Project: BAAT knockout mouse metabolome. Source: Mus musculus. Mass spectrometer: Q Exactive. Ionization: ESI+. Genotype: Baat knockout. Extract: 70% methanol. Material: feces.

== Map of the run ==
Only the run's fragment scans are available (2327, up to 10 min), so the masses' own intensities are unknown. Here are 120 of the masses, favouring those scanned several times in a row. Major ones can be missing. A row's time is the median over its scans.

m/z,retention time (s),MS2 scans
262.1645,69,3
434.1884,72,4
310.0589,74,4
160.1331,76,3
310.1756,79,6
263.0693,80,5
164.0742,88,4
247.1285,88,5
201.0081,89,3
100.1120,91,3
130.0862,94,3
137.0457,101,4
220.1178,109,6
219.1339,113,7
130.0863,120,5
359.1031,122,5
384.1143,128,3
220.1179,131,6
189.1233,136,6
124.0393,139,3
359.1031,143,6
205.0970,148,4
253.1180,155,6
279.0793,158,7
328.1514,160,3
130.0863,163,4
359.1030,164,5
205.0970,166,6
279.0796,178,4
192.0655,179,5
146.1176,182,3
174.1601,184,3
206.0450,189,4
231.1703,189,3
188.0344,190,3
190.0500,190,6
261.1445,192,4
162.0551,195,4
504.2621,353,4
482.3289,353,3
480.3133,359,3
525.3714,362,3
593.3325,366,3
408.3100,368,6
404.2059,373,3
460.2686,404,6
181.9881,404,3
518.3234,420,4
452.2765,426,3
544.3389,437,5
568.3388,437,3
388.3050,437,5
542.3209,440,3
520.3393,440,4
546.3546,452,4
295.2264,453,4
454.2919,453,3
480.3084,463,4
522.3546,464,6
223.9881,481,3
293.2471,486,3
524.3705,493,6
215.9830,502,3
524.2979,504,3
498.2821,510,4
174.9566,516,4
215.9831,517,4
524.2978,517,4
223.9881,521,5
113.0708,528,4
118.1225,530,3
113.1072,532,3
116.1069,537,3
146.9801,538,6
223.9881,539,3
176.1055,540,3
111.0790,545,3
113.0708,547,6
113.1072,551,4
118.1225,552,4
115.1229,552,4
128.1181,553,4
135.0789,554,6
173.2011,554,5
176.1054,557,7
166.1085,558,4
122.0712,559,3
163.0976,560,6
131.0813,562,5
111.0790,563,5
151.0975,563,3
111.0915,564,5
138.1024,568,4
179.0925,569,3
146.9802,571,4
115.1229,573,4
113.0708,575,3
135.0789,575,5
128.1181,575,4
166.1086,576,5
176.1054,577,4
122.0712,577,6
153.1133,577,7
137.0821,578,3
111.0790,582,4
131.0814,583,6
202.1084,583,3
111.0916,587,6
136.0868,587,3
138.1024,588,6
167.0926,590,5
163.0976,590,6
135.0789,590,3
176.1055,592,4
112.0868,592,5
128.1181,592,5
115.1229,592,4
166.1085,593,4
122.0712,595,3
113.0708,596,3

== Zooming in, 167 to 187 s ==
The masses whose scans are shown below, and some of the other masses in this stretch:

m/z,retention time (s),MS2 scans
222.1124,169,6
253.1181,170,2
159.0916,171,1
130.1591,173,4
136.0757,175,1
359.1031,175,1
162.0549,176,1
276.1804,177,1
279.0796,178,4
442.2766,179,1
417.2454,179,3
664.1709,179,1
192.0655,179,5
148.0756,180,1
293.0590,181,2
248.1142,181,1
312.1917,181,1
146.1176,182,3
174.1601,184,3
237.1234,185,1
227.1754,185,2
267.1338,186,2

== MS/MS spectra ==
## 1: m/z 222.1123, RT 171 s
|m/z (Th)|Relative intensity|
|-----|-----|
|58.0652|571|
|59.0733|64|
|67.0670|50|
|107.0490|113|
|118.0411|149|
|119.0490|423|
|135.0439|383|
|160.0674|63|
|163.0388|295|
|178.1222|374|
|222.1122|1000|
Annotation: Composition C12H16NO3+; not identified further. (p = 1.00).
Fragment ions:
- 58.0652: C3H8N+
- 107.0490: C7H7O+
- 118.0411: C8H6O+•
- 119.0490: C8H7O+
- 135.0439: C8H7O2+ (C4H9NO lost)
- 163.0388: C9H7O3+ (C3H9N lost)
- 178.1222: C11H16NO+ (CO2 lost)
- 222.1122: precursor

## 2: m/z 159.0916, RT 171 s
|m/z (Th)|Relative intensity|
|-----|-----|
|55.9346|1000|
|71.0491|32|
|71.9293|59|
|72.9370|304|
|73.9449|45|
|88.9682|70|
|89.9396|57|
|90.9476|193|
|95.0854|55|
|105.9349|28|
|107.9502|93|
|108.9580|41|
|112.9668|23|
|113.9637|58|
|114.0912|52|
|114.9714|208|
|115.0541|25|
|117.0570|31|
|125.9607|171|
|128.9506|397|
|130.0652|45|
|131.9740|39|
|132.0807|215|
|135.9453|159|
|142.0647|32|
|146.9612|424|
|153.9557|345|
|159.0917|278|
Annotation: Likely inorganic or metal-containing ion. (p = 0.80)

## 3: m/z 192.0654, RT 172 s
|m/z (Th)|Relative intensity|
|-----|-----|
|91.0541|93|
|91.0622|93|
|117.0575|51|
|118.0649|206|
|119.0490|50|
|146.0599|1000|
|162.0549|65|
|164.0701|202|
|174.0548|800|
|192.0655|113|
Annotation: Likely formula C10H9NO3 ([M+H]+, ion C10H10NO3+). (p = 0.70).
Fragment ions:
- 91.0541: C7H7+
- 118.0649: C8H8N+ (C2H2O3 lost)
- 119.0490: C8H7O+ (C2H3NO2 lost)
- 146.0599: C9H8NO+ (CH2O2 lost)
- 162.0549: C9H8NO2+ (CH2O lost)
- 164.0701: C9H10NO2+ (CO lost)
- 174.0548: C10H8NO2+ (H2O lost)
- 192.0655: precursor

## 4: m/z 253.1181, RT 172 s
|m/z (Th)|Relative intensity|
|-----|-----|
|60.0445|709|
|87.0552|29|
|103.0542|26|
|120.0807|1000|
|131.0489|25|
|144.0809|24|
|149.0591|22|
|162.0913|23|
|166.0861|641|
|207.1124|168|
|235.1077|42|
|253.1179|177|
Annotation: [M+H]+ of C12H16N2O4. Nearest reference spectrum Ser-phe, NC(CO)C(=O)NC(Cc1ccccc1)C(=O)O; the fit is partial, so an isomer is as likely.
Fragment ions:
- 60.0445: C2H6NO+
- 87.0552: C3H7N2O+
- 120.0807: C8H10N+
- 131.0489: C9H7O+
- 144.0809: C10H10N+
- 149.0591: C9H9O2+
- 162.0913: C10H12NO+ (C2H5NO3 lost)
- 166.0861: C9H12NO2+ (C3H5NO2 lost)
- 207.1124: C11H15N2O2+ (CH2O2 lost)
- 235.1077: C12H15N2O3+ (H2O lost)
- 253.1179: precursor

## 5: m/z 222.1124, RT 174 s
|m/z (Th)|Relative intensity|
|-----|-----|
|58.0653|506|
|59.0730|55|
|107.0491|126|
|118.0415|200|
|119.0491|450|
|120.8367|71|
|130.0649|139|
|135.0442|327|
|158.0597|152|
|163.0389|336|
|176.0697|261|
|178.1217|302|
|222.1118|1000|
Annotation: Composition C12H16NO3+; not identified further. (p = 1.00).
Fragment ions:
- 58.0653: C3H8N+
- 107.0491: C7H7O+
- 118.0415: C8H6O+•
- 119.0491: C8H7O+
- 130.0649: C9H8N+ (C3H8O3 lost)
- 135.0442: C8H7O2+ (C4H9NO lost)
- 158.0597: C10H8NO+
- 163.0389: C9H7O3+ (C3H9N lost)
- 176.0697: C10H10NO2+ (C2H6O lost)
- 178.1217: C11H16NO+ (CO2 lost)
- 222.1118: precursor

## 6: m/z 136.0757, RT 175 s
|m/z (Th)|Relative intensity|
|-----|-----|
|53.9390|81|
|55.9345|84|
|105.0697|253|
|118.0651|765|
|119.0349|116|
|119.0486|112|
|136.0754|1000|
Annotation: Composition C8H10NO+; not identified further. Possibly formed in the source. (p = 1.00).
Fragment ions:
- 118.0651: C8H8N+ (H2O lost)
- 119.0486: C8H7O+ (NH3 lost)
- 136.0754: precursor

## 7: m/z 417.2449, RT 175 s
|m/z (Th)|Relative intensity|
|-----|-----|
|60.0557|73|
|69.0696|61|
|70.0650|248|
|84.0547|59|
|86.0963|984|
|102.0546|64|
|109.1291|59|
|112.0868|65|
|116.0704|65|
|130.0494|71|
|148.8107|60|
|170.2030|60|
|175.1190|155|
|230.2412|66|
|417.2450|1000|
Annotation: Likely formula C17H32N6O6 ([M+H]+, ion C17H33N6O6+). (p = 0.95).
Fragment ions:
- 69.0696: C5H9+
- 70.0650: C4H8N+
- 84.0547: C3H6N3+
- 86.0963: C5H12N+
- 102.0546: C4H8NO2+
- 112.0868: C5H10N3+
- 116.0704: C5H10NO2+
- 130.0494: C5H8NO3+
- 175.1190: C6H15N4O2+
- 417.2450: precursor

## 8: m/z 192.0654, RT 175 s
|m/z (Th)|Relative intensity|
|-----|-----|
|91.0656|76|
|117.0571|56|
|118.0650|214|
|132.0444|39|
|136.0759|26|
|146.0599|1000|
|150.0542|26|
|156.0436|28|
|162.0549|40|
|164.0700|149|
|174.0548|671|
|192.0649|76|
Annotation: Likely formula C10H9NO3 ([M+H]+, ion C10H10NO3+). (p = 0.70).
Fragment ions:
- 118.0650: C8H8N+ (C2H2O3 lost)
- 146.0599: C9H8NO+ (CH2O2 lost)
- 164.0700: C9H10NO2+ (CO lost)
- 174.0548: C10H8NO2+ (H2O lost)
- 192.0649: precursor

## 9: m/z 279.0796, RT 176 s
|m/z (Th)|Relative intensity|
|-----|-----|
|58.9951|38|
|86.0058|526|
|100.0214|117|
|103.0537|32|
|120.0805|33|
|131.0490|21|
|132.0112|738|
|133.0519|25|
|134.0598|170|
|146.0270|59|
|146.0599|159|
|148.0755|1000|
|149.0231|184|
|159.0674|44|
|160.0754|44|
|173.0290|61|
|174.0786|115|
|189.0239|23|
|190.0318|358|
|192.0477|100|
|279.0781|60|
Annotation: Likely O=C(O)C1CSC(Cc2c[nH]c3ccc(O)cc23)N1 (C13H14N2O3S, [M+H]+). (p = 0.71). Likely class: Carboxylic acids and derivatives.
Structure candidates for C13H14N2O3S [M+H]+, most likely first:
- O=C(O)C1CSC(Cc2c[nH]c3ccc(O)cc23)N1 0.71
- other 0.29
Fragment ions:
- 86.0058: C3H4NS+
- 100.0214: C4H6NS+
- 132.0112: C4H6NO2S+ (piece *C1NC(C(=O)O)CS1)
- 134.0598: C8H8NO+ (piece *c1c[nH]c2ccc(O)cc12)
- 146.0270: C5H8NO2S+ (piece *CC1NC(C(=O)O)CS1)
- 146.0599: C9H8NO+ (piece *Cc1c[nH]c2ccc(O)cc12)
- 148.0755: C9H10NO+ (piece *Cc1c[nH]c2ccc(O)cc12)
- 149.0231: C8H5O3+
- 160.0754: C10H10NO+
- 174.0786: C10H10N2O+•
- 190.0318: C10H8NOS+ (C3H7NO2 lost)
- 192.0477: C10H10NOS+ (C3H5NO2 lost)
- 279.0781: precursor

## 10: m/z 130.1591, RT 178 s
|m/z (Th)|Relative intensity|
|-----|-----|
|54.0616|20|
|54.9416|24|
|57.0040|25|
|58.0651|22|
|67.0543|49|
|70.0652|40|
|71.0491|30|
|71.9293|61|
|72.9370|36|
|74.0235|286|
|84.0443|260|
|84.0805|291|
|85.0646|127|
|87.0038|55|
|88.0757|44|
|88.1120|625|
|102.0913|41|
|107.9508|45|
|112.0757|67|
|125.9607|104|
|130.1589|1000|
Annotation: Best ion formula, uncertain: C8H20N+.

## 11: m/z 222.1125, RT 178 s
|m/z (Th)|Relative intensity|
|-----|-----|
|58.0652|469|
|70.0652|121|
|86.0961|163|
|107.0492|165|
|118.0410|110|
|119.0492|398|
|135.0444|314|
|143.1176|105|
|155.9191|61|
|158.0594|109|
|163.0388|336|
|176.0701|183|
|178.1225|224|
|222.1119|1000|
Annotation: Composition C12H16NO3+; not identified further. (p = 1.00).
Fragment ions:
- 58.0652: C3H8N+
- 70.0652: C4H8N+
- 86.0961: C5H12N+
- 107.0492: C7H7O+
- 118.0410: C8H6O+•
- 119.0492: C8H7O+
- 135.0444: C8H7O2+ (C4H9NO lost)
- 158.0594: C10H8NO+
- 163.0388: C9H7O3+ (C3H9N lost)
- 176.0701: C10H10NO2+ (C2H6O lost)
- 178.1225: C11H16NO+ (CO2 lost)
- 222.1119: precursor

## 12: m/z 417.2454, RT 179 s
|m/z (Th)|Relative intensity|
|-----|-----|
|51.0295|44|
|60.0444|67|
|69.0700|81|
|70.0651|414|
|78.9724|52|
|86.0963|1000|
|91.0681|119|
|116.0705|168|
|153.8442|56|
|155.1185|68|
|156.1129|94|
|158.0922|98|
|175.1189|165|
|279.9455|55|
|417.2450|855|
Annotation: Likely formula C17H32N6O6 ([M+H]+, ion C17H33N6O6+). (p = 0.96).
Fragment ions:
- 60.0444: C2H6NO+
- 69.0700: C5H9+
- 70.0651: C4H8N+
- 86.0963: C5H12N+
- 116.0705: C5H10NO2+
- 155.1185: C8H15N2O+
- 156.1129: C7H14N3O+
- 158.0922: C6H12N3O2+
- 175.1189: C6H15N4O2+
- 417.2450: precursor

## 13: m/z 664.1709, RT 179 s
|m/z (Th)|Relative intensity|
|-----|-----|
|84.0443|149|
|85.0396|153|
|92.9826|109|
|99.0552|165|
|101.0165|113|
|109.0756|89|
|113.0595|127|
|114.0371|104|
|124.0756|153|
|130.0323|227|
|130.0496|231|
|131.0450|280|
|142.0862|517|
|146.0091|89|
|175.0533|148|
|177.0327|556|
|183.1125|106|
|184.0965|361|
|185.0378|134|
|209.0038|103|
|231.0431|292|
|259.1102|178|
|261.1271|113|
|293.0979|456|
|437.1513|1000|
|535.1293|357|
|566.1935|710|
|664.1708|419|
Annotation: Mass differences fit H3PO4 to 566.1935, C5H7NO3 to 535.1293. Fragments with one fitting formula: 142.0862 C7H12NO2+, 130.0496 C5H8NO3+, 124.0756 C7H10NO+, 113.0595 C6H9O2+, 109.0756 C6H9N2+, 99.0552 C4H7N2O+, 85.0396 C3H5N2O+, 84.0443 C4H6NO+. Formula: undetermined. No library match.

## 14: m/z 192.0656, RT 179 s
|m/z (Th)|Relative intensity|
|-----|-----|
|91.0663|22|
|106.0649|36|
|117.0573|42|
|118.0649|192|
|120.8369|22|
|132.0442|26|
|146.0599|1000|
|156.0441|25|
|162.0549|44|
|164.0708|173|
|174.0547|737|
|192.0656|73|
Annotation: Likely formula C10H9NO3 ([M+H]+, ion C10H10NO3+). (p = 0.70).
Fragment ions:
- 118.0649: C8H8N+ (C2H2O3 lost)
- 146.0599: C9H8NO+ (CH2O2 lost)
- 162.0549: C9H8NO2+ (CH2O lost)
- 164.0708: C9H10NO2+ (CO lost)
- 174.0547: C10H8NO2+ (H2O lost)
- 192.0656: precursor

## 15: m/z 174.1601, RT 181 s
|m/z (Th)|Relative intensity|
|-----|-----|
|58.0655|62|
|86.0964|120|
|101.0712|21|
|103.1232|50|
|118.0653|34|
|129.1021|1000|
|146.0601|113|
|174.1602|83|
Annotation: Composition C8H20N3O+; not identified further. (p = 1.00).
Structure candidates for C8H19N3O [M+H]+, most likely first:
- 1-[3-(dimethylamino)propyl]-3-ethylurea, CCNC(=O)NCCCN(C)C 0.20
- other 0.80
Fragment ions:
- 58.0655: C3H8N+
- 86.0964: C5H12N+ (C3H8N2O lost)
- 103.1232: C5H15N2+ (C3H5NO lost)
- 129.1021: C6H13N2O+ (C2H7N lost)
- 174.1602: precursor

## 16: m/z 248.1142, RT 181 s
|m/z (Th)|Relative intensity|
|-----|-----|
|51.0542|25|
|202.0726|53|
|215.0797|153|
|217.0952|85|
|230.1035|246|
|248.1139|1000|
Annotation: Likely formula C11H13N5O2 ([M+H]+, ion C11H14N5O2+). This scan alone may not settle the call. (p = 0.72).
Structure candidates for C11H13N5O2 [M+H]+, most likely first:
- CC(CO)c1cn2c3nc[nH]c3c(=O)n(C)c2n1 (in silico) 0.12
- other 0.88
Fragment ions:
- 202.0726: C9H8N5O+ (C2H6O lost)
- 215.0797: C10H9N5O+•
- 217.0952: C10H11N5O+•
- 230.1035: C11H12N5O+ (H2O lost)
- 248.1139: precursor

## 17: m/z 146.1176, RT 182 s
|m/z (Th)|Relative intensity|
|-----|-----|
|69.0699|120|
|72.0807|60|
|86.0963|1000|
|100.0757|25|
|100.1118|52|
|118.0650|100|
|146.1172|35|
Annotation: Composition C7H16NO2+; not identified further. (p = 1.00).
Fragment ions:
- 69.0699: C5H9+ (C2H7NO2 lost)
- 72.0807: C4H10N+ (C3H6O2 lost)
- 86.0963: C5H12N+ (C2H4O2 lost)
- 100.1118: C6H14N+ (CH2O2 lost)
- 146.1172: precursor

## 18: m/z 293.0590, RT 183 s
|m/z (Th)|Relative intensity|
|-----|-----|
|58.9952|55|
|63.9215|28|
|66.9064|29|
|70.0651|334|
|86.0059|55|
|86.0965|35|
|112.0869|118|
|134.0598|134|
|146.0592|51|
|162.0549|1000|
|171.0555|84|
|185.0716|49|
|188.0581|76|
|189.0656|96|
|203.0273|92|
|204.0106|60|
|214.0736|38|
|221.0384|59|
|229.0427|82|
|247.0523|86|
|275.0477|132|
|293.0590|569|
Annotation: Composition C13H13N2O4S+; not identified further. (p = 0.95).
Structure candidates for C13H12N2O4S [M+H]+, most likely first:
- O=C(O)C1CSC(C(O)c2c[nH]c3ccc(O)cc23)=N1 (in silico) 0.10
- other 0.90
Fragment ions:
- 58.9952: C2H3S+
- 70.0651: C4H8N+
- 86.0059: C3H4NS+
- 134.0598: C8H8NO+
- 146.0592: C9H8NO+
- 162.0549: C9H8NO2+
- 171.0555: C10H7N2O+
- 185.0716: C11H9N2O+
- 189.0656: C10H9N2O2+
- 203.0273: C10H7N2OS+ (C3H6O3 lost)
- 204.0106: C10H6NO2S+ (C3H7NO2 lost)
- 221.0384: C10H9N2O2S+ (C3H4O2 lost)
- 229.0427: C12H9N2OS+ (CH2O2 + H2O lost)
- 275.0477: C13H11N2O3S+ (H2O lost)
- 293.0590: precursor

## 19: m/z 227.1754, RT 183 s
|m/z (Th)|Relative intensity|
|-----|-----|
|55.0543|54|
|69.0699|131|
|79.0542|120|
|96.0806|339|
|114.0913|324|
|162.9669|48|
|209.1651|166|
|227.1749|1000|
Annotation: Composition C12H23N2O2+; not identified further. (p = 0.99).
Fragment ions:
- 55.0543: C4H7+
- 69.0699: C5H9+
- 79.0542: C6H7+
- 96.0806: C6H10N+
- 114.0913: C6H12NO+
- 209.1651: C12H21N2O+ (H2O lost)
- 227.1749: precursor

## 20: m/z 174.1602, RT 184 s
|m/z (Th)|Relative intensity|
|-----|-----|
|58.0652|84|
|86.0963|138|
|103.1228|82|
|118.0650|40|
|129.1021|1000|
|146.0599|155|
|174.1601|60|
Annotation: Composition C8H20N3O+; not identified further. (p = 1.00).
Structure candidates for C8H19N3O [M+H]+, most likely first:
- 1-[3-(dimethylamino)propyl]-3-ethylurea, CCNC(=O)NCCCN(C)C 0.20
- other 0.80
Fragment ions:
- 58.0652: C3H8N+
- 86.0963: C5H12N+ (C3H8N2O lost)
- 103.1228: C5H15N2+ (C3H5NO lost)
- 129.1021: C6H13N2O+ (C2H7N lost)
- 174.1601: precursor

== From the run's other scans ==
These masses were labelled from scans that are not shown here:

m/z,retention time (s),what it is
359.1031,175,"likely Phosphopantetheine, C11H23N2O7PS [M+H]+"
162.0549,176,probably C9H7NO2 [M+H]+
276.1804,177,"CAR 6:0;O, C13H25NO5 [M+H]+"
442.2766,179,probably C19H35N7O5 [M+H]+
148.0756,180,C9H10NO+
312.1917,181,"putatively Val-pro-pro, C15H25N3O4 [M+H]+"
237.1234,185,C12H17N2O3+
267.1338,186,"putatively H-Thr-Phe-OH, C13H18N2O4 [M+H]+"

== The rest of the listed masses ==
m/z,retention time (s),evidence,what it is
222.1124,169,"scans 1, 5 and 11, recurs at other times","C12H16NO3+ (perhaps background, or a peak's tail)"
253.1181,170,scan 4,"tentatively Ser-phe or an isomer, C12H16N2O4 [M+H]+"
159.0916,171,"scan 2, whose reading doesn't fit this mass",unknown
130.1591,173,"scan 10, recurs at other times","tentatively C8H20N+ (perhaps background, or a peak's tail)"
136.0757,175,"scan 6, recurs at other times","C8H10NO+ (perhaps background, or a peak's tail)"
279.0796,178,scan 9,"likely O=C(O)C1CSC(Cc2c[nH]c3ccc(O)cc23)N1, C13H14N2O3S [M+H]+"
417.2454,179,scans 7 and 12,probably C17H32N6O6 [M+H]+
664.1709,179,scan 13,unknown
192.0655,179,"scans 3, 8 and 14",probably C10H9NO3 [M+H]+
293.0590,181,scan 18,C13H13N2O4S+
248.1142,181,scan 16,probably C11H13N5O2 [M+H]+
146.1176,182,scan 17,C7H16NO2+
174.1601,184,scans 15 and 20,C8H20N3O+
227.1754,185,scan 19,C12H23N2O2+